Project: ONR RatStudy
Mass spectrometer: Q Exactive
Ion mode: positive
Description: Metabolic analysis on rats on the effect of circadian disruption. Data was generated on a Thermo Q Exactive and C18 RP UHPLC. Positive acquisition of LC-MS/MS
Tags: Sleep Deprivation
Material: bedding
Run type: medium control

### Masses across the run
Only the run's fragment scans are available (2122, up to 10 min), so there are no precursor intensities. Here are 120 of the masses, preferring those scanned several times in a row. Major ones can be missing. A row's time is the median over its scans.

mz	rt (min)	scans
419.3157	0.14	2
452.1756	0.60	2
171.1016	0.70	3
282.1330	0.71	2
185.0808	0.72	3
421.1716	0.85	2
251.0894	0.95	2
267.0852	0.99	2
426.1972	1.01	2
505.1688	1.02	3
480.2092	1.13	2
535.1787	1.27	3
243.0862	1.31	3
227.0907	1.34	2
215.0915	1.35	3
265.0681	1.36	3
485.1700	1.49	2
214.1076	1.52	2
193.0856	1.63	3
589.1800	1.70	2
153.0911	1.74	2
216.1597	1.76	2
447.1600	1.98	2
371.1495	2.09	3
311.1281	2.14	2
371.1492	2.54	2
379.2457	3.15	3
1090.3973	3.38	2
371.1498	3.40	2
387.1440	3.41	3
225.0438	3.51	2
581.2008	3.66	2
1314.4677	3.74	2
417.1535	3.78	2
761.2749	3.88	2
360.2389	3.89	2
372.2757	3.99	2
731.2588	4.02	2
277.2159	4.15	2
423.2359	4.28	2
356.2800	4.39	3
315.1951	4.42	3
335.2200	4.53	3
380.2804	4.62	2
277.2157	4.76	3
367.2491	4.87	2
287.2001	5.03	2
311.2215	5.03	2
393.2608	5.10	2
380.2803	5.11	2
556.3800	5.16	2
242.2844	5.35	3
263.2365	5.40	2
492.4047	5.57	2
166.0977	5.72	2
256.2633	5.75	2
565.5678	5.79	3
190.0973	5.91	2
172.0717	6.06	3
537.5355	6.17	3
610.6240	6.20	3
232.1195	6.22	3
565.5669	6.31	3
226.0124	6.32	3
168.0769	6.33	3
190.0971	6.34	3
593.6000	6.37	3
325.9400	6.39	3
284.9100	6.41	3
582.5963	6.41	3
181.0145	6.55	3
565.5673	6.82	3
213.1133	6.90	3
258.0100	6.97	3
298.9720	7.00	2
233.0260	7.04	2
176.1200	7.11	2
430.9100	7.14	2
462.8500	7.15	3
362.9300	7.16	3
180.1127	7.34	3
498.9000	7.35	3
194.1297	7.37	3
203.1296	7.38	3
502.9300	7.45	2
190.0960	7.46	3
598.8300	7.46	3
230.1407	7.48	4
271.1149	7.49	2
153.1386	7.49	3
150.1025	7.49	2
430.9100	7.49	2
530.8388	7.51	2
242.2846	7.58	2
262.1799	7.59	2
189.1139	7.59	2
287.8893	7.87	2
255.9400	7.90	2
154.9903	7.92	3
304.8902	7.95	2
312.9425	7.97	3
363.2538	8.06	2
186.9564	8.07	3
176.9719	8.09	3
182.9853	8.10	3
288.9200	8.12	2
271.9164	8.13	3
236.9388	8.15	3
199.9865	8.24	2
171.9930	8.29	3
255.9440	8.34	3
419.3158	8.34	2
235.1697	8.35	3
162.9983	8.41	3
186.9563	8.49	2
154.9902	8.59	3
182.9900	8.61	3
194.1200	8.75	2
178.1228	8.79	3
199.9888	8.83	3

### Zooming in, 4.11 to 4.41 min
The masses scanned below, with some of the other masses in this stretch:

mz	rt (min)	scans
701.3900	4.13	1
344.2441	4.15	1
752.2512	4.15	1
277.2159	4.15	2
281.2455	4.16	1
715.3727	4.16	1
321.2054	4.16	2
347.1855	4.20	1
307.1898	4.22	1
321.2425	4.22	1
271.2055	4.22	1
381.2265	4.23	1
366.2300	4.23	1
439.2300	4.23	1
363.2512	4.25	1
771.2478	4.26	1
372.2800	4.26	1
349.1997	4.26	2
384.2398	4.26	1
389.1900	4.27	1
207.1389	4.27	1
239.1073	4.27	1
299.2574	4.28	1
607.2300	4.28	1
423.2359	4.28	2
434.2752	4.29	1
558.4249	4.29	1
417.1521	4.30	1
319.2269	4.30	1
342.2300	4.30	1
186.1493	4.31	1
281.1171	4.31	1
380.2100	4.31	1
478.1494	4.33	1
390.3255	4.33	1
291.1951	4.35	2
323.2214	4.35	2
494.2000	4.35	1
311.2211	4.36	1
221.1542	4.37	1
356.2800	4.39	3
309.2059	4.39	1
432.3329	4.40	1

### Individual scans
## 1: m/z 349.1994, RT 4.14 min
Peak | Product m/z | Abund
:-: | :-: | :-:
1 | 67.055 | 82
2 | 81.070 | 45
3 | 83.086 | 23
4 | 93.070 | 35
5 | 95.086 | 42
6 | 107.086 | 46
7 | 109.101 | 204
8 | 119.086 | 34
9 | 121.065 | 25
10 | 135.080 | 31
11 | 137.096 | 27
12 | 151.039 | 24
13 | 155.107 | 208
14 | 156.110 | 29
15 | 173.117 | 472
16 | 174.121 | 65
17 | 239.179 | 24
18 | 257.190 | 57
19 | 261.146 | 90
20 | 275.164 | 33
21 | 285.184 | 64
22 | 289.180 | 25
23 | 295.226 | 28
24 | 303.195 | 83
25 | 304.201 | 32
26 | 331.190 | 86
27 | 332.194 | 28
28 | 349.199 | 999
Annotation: Ion C20H29O5+, likely [M+H]+ of C20H28O5; structure open. This scan alone may not settle the call. Estimated probability 0.77.
Fragment ions: 67.055 C5H7+; 81.070 C6H9+; 83.086 C6H11+; 93.070 C7H9+; 95.086 C7H11+; 107.086 C8H11+; 109.101 C8H13+; 119.086 C9H11+; 121.065 C8H9O+; 135.080 C9H11O+; 137.096 C9H13O+; 151.039 C8H7O3+; 155.107 C9H15O2+; 173.117 C9H17O3+; 239.179 C18H23+; 257.190 C18H25O+ loss of C2H4O4; 275.164 C17H23O3+ loss of C3H6O2; 285.184 C19H25O2+ loss of CH2O2 + H2O; 289.180 C18H25O3+ loss of C2H4O2; 303.195 C19H27O3+ loss of CH2O2; 331.190 C20H27O4+ loss of H2O; 349.199 C20H29O5+ precursor
Chance of each structure for C20H28O5 [M+H]+: Gibberellin A14, C=C1CC23CC1CCC2C1(C)CCC(O)C(C)(C(=O)O)C1C3C(=O)O 0.43; Gibberellin A53, C=C1CC23CC1(O)CCC2C1(C)CCCC(C)(C(=O)O)C1C3C(=O)O 0.14; C=C1CC23CC1CCC2C1(CO)CCCC(C)(C(=O)O)C1C3C(=O)O 0.08; Gibberellin A112, C=C1CC23CC1C(O)CC2C1(C)CCCC(C)(C(=O)O)C1C3C(=O)O 0.04; not listed 0.31

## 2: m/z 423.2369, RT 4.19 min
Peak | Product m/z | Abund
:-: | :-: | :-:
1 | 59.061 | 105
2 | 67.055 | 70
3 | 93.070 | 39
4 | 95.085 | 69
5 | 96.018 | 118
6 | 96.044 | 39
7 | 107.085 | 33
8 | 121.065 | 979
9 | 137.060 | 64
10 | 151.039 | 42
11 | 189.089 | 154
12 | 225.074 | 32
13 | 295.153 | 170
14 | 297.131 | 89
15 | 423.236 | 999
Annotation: Small ions: 95.085 C7H11+, 67.055 C5H7+, 59.061 C2H7N2+.

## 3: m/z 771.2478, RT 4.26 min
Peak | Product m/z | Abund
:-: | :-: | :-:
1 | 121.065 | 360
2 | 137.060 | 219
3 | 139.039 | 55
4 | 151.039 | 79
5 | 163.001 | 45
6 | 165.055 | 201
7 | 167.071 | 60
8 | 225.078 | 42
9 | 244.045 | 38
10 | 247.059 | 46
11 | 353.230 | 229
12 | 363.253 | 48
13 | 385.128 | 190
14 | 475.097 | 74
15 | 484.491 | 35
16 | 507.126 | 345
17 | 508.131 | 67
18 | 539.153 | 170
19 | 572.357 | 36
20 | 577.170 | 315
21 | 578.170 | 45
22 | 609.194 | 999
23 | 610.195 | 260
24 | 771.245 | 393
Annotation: Ion C36H44NaO17+, likely [M+Na]+ of C36H44O17; structure open. Estimated probability 0.76.
Fragment ions: 121.065 C8H9O+; 137.060 C8H9O2+; 139.039 C7H7O3+; 151.039 C8H7O3+; 163.001 C6H4NaO4+; 165.055 C9H9O3+; 167.071 C9H11O3+; 353.230 C18H34NaO5+; 577.170 C29H30NaO11+; 609.194 C30H34NaO12+; 771.245 C36H44NaO17+ precursor
Chance of each structure for C36H44O17 [M+Na]+: CC=C1C(OC2OC(CO)C(O)C(O)C2O)OC=C(C(=O)OCCc2ccc(O)cc2)C1CC(=O)OCC1OC(Oc2ccccc2)C(O)C(O)C1O (in silico) 0.04; COC(=O)C1=COC(OC2OC(CO)C(O)C(O)C2O)C(=CCOC(=O)CCc2cc(OC)c(O)c(OC)c2)C1CC(=O)OCCc1ccc(O)cc1 (in silico) 0.04; CC=C1C(OC2OC(CO)C(O)C(O)C2O)OC=C(C(=O)OC)C1CC(=O)OCC1OC(Oc2ccc(OCc3ccccc3)cc2)C(O)C(O)C1O (in silico) 0.03; not listed 0.89

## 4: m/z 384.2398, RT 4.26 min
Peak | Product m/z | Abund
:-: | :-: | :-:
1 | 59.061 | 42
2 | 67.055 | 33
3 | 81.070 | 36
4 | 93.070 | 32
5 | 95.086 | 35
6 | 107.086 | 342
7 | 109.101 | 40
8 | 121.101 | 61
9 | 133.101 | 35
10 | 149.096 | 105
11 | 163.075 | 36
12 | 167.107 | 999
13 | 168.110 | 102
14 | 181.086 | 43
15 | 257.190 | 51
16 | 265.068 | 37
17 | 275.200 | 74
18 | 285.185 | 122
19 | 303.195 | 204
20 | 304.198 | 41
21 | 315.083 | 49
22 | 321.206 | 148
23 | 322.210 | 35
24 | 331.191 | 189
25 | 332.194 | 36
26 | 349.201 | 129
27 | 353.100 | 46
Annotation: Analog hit: 9-hydroxy-7-(2-hydroxypropan-2-yl)-1,4a-dimethyl-2,3,4,9,10,10a-hexahydrophenanthrene-1-carboxylic acid | CC(C)(O)c1ccc2c(c1)C(O)CC1C(C)(C(=O)O)CCCC21C | [M+NH4]+ | delta +34.0055 | +H2O2. Likely C20H30O6, observed as [M+NH4]+. Treat the relationship as a lead only.
Fragment ions: 93.070 C7H9+; 95.086 C7H11+; 107.086 C8H11+; 109.101 C8H13+; 121.101 C9H13+; 133.101 C10H13+; 149.096 C10H13O+; 163.075 C10H11O2+; 167.107 C10H15O2+; 275.200 C18H27O2+; 285.185 C19H25O2+; 303.195 C19H27O3+; 321.206 C19H29O4+ loss of CH5NO2; 331.191 C20H27O4+ loss of 2 H2O + NH3; 349.201 C20H29O5+ loss of H2O + NH3

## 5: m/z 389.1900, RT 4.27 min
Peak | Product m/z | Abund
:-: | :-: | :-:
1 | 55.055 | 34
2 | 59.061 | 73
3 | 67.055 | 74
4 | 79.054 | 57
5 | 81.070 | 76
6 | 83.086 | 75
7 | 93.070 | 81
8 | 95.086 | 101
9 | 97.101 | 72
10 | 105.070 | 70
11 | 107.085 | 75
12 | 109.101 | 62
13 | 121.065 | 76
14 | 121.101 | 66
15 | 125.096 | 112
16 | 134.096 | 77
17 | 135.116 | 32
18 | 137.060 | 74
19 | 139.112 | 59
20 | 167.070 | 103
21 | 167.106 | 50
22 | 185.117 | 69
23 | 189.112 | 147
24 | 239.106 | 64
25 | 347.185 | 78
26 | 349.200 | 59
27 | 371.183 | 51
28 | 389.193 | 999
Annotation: Tentative formulas, best first: C17H29N2O8+ 0.16. Small ions: 135.116 C10H15+, 134.096 C9H12N+, 121.101 C9H13+, 109.101 C8H13+, 107.085 C8H11+, 105.070 C8H9+, 97.101 C7H13+, 95.086 C7H11+, 93.070 C7H9+, 83.086 C6H11+, 81.070 C6H9+, 79.054 C6H7+, 67.055 C5H7+, 59.061 C2H7N2+, 55.055 C4H7+.

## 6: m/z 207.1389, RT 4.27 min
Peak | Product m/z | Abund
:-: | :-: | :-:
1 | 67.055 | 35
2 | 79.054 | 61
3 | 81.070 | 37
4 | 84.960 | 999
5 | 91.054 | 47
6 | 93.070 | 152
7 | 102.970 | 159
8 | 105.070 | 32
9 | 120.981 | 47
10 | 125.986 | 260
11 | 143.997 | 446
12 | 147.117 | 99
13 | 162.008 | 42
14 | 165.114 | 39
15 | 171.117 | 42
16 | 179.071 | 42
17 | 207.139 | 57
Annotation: Ion C13H19O2+, likely [M+H]+ of C13H18O2; structure open. Some main peaks are unassigned, so the spectrum may be mixed.

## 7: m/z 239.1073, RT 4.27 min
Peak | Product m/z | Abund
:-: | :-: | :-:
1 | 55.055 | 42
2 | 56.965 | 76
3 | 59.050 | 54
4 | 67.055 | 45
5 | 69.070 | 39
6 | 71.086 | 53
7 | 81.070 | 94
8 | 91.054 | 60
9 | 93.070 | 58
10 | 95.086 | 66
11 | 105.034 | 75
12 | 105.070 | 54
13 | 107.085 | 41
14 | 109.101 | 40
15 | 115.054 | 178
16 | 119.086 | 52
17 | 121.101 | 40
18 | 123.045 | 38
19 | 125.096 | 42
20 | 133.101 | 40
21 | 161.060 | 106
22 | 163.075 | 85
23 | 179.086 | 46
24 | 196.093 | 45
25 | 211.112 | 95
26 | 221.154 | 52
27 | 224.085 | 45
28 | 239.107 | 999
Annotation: Tentative composition C16H15O2+. The call may need more than this one scan. Estimated probability 0.53.
Fragment ions: 55.055 C4H7+; 59.050 C3H7O+; 67.055 C5H7+; 69.070 C5H9+; 81.070 C6H9+; 91.054 C7H7+; 93.070 C7H9+; 105.034 C7H5O+; 105.070 C8H9+; 107.085 C8H11+; 115.054 C9H7+; 119.086 C9H11+; 123.045 C7H7O2+; 161.060 C10H9O2+ loss of C6H6; 163.075 C10H11O2+ loss of C6H4; 179.086 C14H11+ loss of C2H4O2; 211.112 C15H15O+ loss of CO; 239.107 C16H15O2+ precursor

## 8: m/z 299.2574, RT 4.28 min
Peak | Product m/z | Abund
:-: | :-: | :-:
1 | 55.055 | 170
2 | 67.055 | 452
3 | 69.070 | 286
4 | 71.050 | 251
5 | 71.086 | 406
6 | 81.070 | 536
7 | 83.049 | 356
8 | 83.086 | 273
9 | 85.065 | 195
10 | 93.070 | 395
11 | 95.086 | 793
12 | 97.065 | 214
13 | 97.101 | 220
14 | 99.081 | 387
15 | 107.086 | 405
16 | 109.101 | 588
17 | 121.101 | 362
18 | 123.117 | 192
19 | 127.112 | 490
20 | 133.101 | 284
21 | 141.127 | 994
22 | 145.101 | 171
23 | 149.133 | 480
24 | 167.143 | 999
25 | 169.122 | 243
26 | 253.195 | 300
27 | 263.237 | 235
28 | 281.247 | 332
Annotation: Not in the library, but it fragments like FA 18:2;O offset by +2.0157 = +H2. That gives C18H34O3 ([M+H]+). The formula is firmer than the structure.
Fragment ions: 55.055 C4H7+; 67.055 C5H7+; 69.070 C5H9+; 71.050 C4H7O+; 71.086 C5H11+; 81.070 C6H9+; 83.049 C5H7O+; 83.086 C6H11+; 85.065 C5H9O+; 93.070 C7H9+; 95.086 C7H11+; 97.065 C6H9O+; 97.101 C7H13+; 99.081 C6H11O+; 107.086 C8H11+; 109.101 C8H13+; 121.101 C9H13+; 123.117 C9H15+; 127.112 C8H15O+; 133.101 C10H13+; 141.127 C9H17O+; 145.101 C11H13+; 149.133 C11H17+; 263.237 C18H31O+ loss of 2 H2O; 281.247 C18H33O2+ loss of H2O

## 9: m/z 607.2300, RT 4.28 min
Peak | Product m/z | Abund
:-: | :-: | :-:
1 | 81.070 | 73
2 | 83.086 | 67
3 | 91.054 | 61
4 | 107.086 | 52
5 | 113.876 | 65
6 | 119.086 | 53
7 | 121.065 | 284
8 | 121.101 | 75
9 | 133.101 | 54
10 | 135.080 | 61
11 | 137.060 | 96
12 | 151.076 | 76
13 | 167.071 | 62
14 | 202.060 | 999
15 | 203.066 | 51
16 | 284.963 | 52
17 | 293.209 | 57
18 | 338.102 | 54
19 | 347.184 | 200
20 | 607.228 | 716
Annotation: Small ions: 151.076 C9H11O2+, 133.101 C10H13+, 121.101 C9H13+, 119.086 C9H11+, 107.086 C8H11+, 91.054 C7H7+, 83.086 C6H11+, 81.070 C6H9+.

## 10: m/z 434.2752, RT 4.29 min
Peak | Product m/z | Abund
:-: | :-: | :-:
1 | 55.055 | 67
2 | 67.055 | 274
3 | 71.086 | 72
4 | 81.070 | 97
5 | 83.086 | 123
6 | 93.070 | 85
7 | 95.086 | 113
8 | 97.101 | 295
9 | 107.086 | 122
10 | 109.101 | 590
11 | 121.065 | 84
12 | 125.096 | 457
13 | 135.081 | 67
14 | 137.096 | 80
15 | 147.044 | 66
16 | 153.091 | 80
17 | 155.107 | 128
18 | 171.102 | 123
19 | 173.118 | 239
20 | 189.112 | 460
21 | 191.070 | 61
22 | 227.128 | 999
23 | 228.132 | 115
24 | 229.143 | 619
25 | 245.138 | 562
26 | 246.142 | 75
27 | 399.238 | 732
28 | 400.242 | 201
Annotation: Ion C21H40NO8+, likely [M+NH4]+ of C21H36O8; structure open. Estimated probability 0.98.
Fragment ions: 55.055 C4H7+; 67.055 C5H7+; 71.086 C5H11+; 81.070 C6H9+; 83.086 C6H11+; 93.070 C7H9+; 95.086 C7H11+; 97.101 C7H13+; 107.086 C8H11+; 109.101 C8H13+; 121.065 C8H9O+; 125.096 C8H13O+; 135.081 C9H11O+; 137.096 C9H13O+; 147.044 C9H7O2+; 153.091 C9H13O2+; 155.107 C9H15O2+; 171.102 C9H15O3+; 173.118 C9H17O3+; 189.112 C9H17O4+; 191.070 C11H11O3+; 227.128 C12H19O4+; 229.143 C12H21O4+; 245.138 C12H21O5+; 399.238 C21H35O7+ loss of H2O + NH3

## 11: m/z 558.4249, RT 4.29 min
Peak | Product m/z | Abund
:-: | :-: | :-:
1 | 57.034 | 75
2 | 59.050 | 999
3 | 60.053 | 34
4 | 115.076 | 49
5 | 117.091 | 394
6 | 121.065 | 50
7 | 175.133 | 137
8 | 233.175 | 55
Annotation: C27H56O10, seen as [M+NH4]+; assigned to PPG (9), CC(O)COC(C)COC(C)COC(C)COC(C)COC(C)COC(C)COC(C)COC(C)CO. Estimated probability 0.96. Class: Organooxygen compounds.
Fragment ions: 57.034 C3H5O+; 59.050 C3H7O+; 115.076 C6H11O2+; 117.091 C6H13O2+; 121.065 C8H9O+; 175.133 C9H19O3+; 233.175 C12H25O4+
Chance of each structure for C27H56O10 [M+NH4]+: PPG (9), CC(O)COC(C)COC(C)COC(C)COC(C)COC(C)COC(C)COC(C)COC(C)CO 0.96; not listed 0.04

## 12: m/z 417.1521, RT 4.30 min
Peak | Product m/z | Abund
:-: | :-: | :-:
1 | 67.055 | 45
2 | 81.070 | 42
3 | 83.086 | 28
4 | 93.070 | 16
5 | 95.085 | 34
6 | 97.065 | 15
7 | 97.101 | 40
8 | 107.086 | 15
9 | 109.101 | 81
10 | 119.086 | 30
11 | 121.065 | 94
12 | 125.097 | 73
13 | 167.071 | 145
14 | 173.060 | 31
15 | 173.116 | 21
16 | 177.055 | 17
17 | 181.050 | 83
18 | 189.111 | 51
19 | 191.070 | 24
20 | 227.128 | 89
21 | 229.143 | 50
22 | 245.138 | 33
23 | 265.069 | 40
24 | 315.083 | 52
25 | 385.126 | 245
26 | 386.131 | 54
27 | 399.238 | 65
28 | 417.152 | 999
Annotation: Tentative composition C20H26NaO8+. Estimated probability 0.80.
Fragment ions: 67.055 C5H7+; 81.070 C6H9+; 83.086 C6H11+; 93.070 C7H9+; 95.085 C7H11+; 97.065 C6H9O+; 97.101 C7H13+; 107.086 C8H11+; 109.101 C8H13+; 119.086 C9H11+; 121.065 C8H9O+; 125.097 C8H13O+; 167.071 C9H11O3+; 173.060 C11H9O2+; 177.055 C10H9O3+; 181.050 C9H9O4+; 189.111 C9H17O4+; 191.070 C11H11O3+; 227.128 C12H19O4+; 229.143 C12H21O4+; 245.138 C12H21O5+; 265.069 C11H14NaO6+; 315.083 C15H16NaO6+; 385.126 C19H22NaO7+ loss of CH4O; 417.152 C20H26NaO8+ precursor

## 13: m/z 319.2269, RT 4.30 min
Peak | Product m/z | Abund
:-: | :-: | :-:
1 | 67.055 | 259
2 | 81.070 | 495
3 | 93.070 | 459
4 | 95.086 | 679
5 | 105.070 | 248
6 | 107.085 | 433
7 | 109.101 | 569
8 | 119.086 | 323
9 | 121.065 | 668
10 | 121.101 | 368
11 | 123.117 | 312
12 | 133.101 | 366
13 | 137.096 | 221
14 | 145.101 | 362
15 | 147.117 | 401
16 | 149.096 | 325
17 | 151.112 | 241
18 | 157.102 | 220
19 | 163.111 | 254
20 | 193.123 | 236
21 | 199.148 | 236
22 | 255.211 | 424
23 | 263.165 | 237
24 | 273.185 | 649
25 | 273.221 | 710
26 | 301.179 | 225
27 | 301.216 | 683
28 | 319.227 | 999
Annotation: Ion formula C20H31O3+; adduct and structure open. Estimated probability 1.00.
Fragment ions: 67.055 C5H7+; 81.070 C6H9+; 93.070 C7H9+; 95.086 C7H11+; 105.070 C8H9+; 107.085 C8H11+; 109.101 C8H13+; 119.086 C9H11+; 121.065 C8H9O+; 121.101 C9H13+; 123.117 C9H15+; 133.101 C10H13+; 137.096 C9H13O+; 145.101 C11H13+; 147.117 C11H15+; 149.096 C10H13O+; 151.112 C10H15O+; 157.102 C12H13+; 163.111 C11H15O+; 193.123 C12H17O2+; 199.148 C15H19+; 255.211 C19H27+ loss of CH2O2 + H2O; 263.165 C16H23O3+ loss of C4H8; 273.185 C18H25O2+ loss of C2H6O; 273.221 C19H29O+ loss of CH2O2; 301.216 C20H29O2+ loss of H2O; 319.227 C20H31O3+ precursor
Chance of each structure for C20H30O3 [M+H]+: Steviol, C=C1CC23CCC4C(C)(C(=O)O)CCCC4(C)C2CCC1(O)C3 0.27; 7alpha-Hydroxykaur-16-en-19-oic acid, C=C1CC23CC1CCC2C1(C)CCCC(C)(C(=O)O)C1CC3O 0.13; Pterokaurene L3, C=C1CC23CCC4C(C)(C(=O)O)CCCC4(C)C2(O)CCC1C3 0.09; 7beta-Hydroxy-15-beyeren-19-oic acid, CC12C=CC3(C1)C(O)CC1C(C)(C(=O)O)CCCC1(C)C3CC2 0.04; (Ent-7alpha)-7-Hydroxy-8(14),15-pimaradien-19-oic acid, C=CC1(C)C=C2C(O)CC3C(C)(C(=O)O)CCCC3(C)C2CC1 0.03; not listed 0.44

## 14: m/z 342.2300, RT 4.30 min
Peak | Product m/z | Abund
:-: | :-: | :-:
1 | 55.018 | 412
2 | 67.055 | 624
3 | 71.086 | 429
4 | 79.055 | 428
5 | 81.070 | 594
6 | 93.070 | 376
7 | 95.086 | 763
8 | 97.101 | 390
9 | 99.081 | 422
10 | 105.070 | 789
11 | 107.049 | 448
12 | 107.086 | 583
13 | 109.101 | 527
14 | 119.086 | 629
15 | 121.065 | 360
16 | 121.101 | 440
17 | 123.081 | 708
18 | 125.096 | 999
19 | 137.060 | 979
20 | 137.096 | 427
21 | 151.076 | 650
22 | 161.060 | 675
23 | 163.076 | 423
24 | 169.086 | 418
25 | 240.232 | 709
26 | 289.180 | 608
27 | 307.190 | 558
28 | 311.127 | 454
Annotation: Small ions: 121.101 C9H13+, 119.086 C9H11+, 109.101 C8H13+, 107.086 C8H11+, 105.070 C8H9+, 97.101 C7H13+, 95.086 C7H11+, 93.070 C7H9+, 81.070 C6H9+, 79.055 C6H7+, 71.086 C5H11+, 67.055 C5H7+, 55.018 C3H3O+.

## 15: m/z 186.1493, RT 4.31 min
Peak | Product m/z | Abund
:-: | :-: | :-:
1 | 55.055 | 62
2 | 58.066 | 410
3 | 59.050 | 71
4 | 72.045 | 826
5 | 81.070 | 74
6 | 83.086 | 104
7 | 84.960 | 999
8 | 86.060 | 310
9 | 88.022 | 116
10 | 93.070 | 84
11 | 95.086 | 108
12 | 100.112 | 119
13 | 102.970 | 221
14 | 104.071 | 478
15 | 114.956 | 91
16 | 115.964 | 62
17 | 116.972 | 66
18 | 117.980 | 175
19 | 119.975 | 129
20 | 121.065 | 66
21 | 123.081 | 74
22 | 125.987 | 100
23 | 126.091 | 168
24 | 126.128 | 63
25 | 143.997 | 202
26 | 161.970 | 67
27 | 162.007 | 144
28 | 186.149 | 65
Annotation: Ion C10H20NO2+, likely [M+H]+ of C10H19NO2; structure open. Estimated probability 0.83.
Fragment ions: 55.055 C4H7+; 58.066 C3H8N+; 59.050 C3H7O+; 72.045 C3H6NO+; 81.070 C6H9+; 83.086 C6H11+; 86.060 C4H8NO+; 93.070 C7H9+; 95.086 C7H11+ loss of C3H9NO2; 100.112 C6H14N+ loss of C4H6O2; 104.071 C4H10NO2+ loss of C6H10; 123.081 C8H11O+; 126.091 C7H12NO+ loss of C3H8O; 126.128 C8H16N+ loss of C2H4O2; 186.149 C10H20NO2+ precursor

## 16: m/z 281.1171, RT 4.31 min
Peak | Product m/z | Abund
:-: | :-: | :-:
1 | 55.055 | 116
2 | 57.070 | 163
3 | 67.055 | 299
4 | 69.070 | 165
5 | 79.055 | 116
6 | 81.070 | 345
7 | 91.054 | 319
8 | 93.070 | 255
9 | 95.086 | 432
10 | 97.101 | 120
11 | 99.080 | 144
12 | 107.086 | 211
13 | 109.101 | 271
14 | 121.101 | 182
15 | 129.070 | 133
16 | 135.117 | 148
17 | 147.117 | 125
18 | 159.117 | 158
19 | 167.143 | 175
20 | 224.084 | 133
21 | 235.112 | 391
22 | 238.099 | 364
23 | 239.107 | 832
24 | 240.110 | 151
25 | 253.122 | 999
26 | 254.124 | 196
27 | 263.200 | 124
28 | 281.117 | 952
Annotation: Ion formula C18H17O3+; adduct and structure open. Estimated probability 0.99.
Fragment ions: 55.055 C4H7+; 57.070 C4H9+; 67.055 C5H7+; 69.070 C5H9+; 79.055 C6H7+; 81.070 C6H9+; 91.054 C7H7+; 93.070 C7H9+; 95.086 C7H11+; 99.080 C6H11O+; 107.086 C8H11+; 129.070 C10H9+; 224.084 C15H12O2+•; 235.112 C17H15O+ loss of CH2O2; 238.099 C16H14O2+•; 239.107 C16H15O2+ loss of C2H2O; 253.122 C17H17O2+ loss of CO; 281.117 C18H17O3+ precursor

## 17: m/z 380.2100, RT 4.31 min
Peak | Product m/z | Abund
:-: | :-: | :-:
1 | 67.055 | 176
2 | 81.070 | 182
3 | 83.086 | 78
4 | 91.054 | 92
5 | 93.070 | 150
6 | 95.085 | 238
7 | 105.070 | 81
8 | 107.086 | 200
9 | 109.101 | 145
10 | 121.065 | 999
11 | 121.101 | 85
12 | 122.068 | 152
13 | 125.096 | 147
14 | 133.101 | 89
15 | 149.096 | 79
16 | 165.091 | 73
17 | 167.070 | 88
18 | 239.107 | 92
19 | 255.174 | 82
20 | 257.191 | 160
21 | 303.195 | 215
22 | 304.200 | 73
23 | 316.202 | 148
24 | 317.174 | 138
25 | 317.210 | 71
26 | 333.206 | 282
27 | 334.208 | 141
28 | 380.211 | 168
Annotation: Small ions: 149.096 C10H13O+, 133.101 C10H13+, 121.101 C9H13+, 109.101 C8H13+, 107.086 C8H11+, 105.070 C8H9+, 95.085 C7H11+, 93.070 C7H9+, 91.054 C7H7+, 83.086 C6H11+, 81.070 C6H9+, 67.055 C5H7+.

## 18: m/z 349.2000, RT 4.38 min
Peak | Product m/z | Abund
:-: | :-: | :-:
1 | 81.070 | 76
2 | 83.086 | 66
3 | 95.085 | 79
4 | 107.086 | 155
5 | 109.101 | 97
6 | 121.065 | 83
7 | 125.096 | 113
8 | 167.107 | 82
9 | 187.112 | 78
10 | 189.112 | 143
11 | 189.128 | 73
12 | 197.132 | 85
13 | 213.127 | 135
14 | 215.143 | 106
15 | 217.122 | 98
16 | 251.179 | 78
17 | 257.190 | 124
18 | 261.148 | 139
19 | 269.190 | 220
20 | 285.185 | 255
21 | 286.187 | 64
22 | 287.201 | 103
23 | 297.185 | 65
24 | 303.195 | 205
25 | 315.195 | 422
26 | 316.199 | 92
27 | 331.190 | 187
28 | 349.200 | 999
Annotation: Ion formula C20H29O5+; adduct and structure open. Estimated probability 1.00.
Fragment ions: 81.070 C6H9+; 83.086 C6H11+; 95.085 C7H11+; 107.086 C8H11+; 109.101 C8H13+; 121.065 C8H9O+; 125.096 C8H13O+; 167.107 C10H15O2+; 187.112 C13H15O+; 189.112 C9H17O4+; 189.128 C13H17O+; 197.132 C15H17+; 213.127 C15H17O+; 215.143 C15H19O+; 217.122 C14H17O2+; 251.179 C19H23+; 257.190 C18H25O+ loss of C2H4O4; 261.148 C16H21O3+ loss of C4H8O2; 269.190 C19H25O+ loss of CH4O4; 285.185 C19H25O2+ loss of CH2O2 + H2O; 287.201 C19H27O2+ loss of CH2O3; 303.195 C19H27O3+ loss of CH2O2; 331.190 C20H27O4+ loss of H2O; 349.200 C20H29O5+ precursor

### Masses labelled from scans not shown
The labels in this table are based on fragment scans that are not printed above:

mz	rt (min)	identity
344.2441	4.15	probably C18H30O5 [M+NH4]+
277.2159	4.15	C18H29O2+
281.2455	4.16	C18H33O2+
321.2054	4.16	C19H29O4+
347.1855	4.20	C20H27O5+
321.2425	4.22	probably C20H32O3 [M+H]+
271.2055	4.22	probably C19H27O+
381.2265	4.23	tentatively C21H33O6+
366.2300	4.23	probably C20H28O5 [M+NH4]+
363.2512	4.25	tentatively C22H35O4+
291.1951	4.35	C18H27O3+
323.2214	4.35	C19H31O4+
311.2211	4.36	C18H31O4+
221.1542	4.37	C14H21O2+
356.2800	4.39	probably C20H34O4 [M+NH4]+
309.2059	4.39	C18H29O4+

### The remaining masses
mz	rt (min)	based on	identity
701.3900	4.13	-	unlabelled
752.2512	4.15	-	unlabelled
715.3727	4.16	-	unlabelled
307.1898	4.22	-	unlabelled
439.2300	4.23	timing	probably [M+Na]+ of the molecule that gives 434.2752 (C21H36O8)
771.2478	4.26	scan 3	probably C36H44O17 [M+Na]+
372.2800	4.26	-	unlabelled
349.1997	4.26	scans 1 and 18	probably C20H28O5 [M+H]+
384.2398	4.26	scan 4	probably C20H30O6 [M+NH4]+
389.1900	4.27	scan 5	unlabelled
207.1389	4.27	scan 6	probably C13H18O2 [M+H]+ (the spectrum may be mixed)
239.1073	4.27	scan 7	tentatively C16H15O2+
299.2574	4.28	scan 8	probably C18H34O3 [M+H]+
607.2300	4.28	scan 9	unlabelled
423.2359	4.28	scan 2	unlabelled
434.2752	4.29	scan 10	probably C21H36O8 [M+NH4]+
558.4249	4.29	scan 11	PPG (9), C27H56O10 [M+NH4]+, usually a lab contaminant
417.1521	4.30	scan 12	tentatively C20H26NaO8+
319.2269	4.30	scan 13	C20H31O3+
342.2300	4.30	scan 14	unlabelled
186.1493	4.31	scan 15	probably C10H19NO2 [M+H]+
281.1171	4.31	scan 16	C18H17O3+
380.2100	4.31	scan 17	unlabelled
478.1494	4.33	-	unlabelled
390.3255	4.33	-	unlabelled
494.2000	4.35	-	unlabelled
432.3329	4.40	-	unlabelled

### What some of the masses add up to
- At 4.29 min, 2 masses probably come from one molecule, C21H36O8: 434.2752 [M+NH4]+ and 439.2300 [M+Na]+.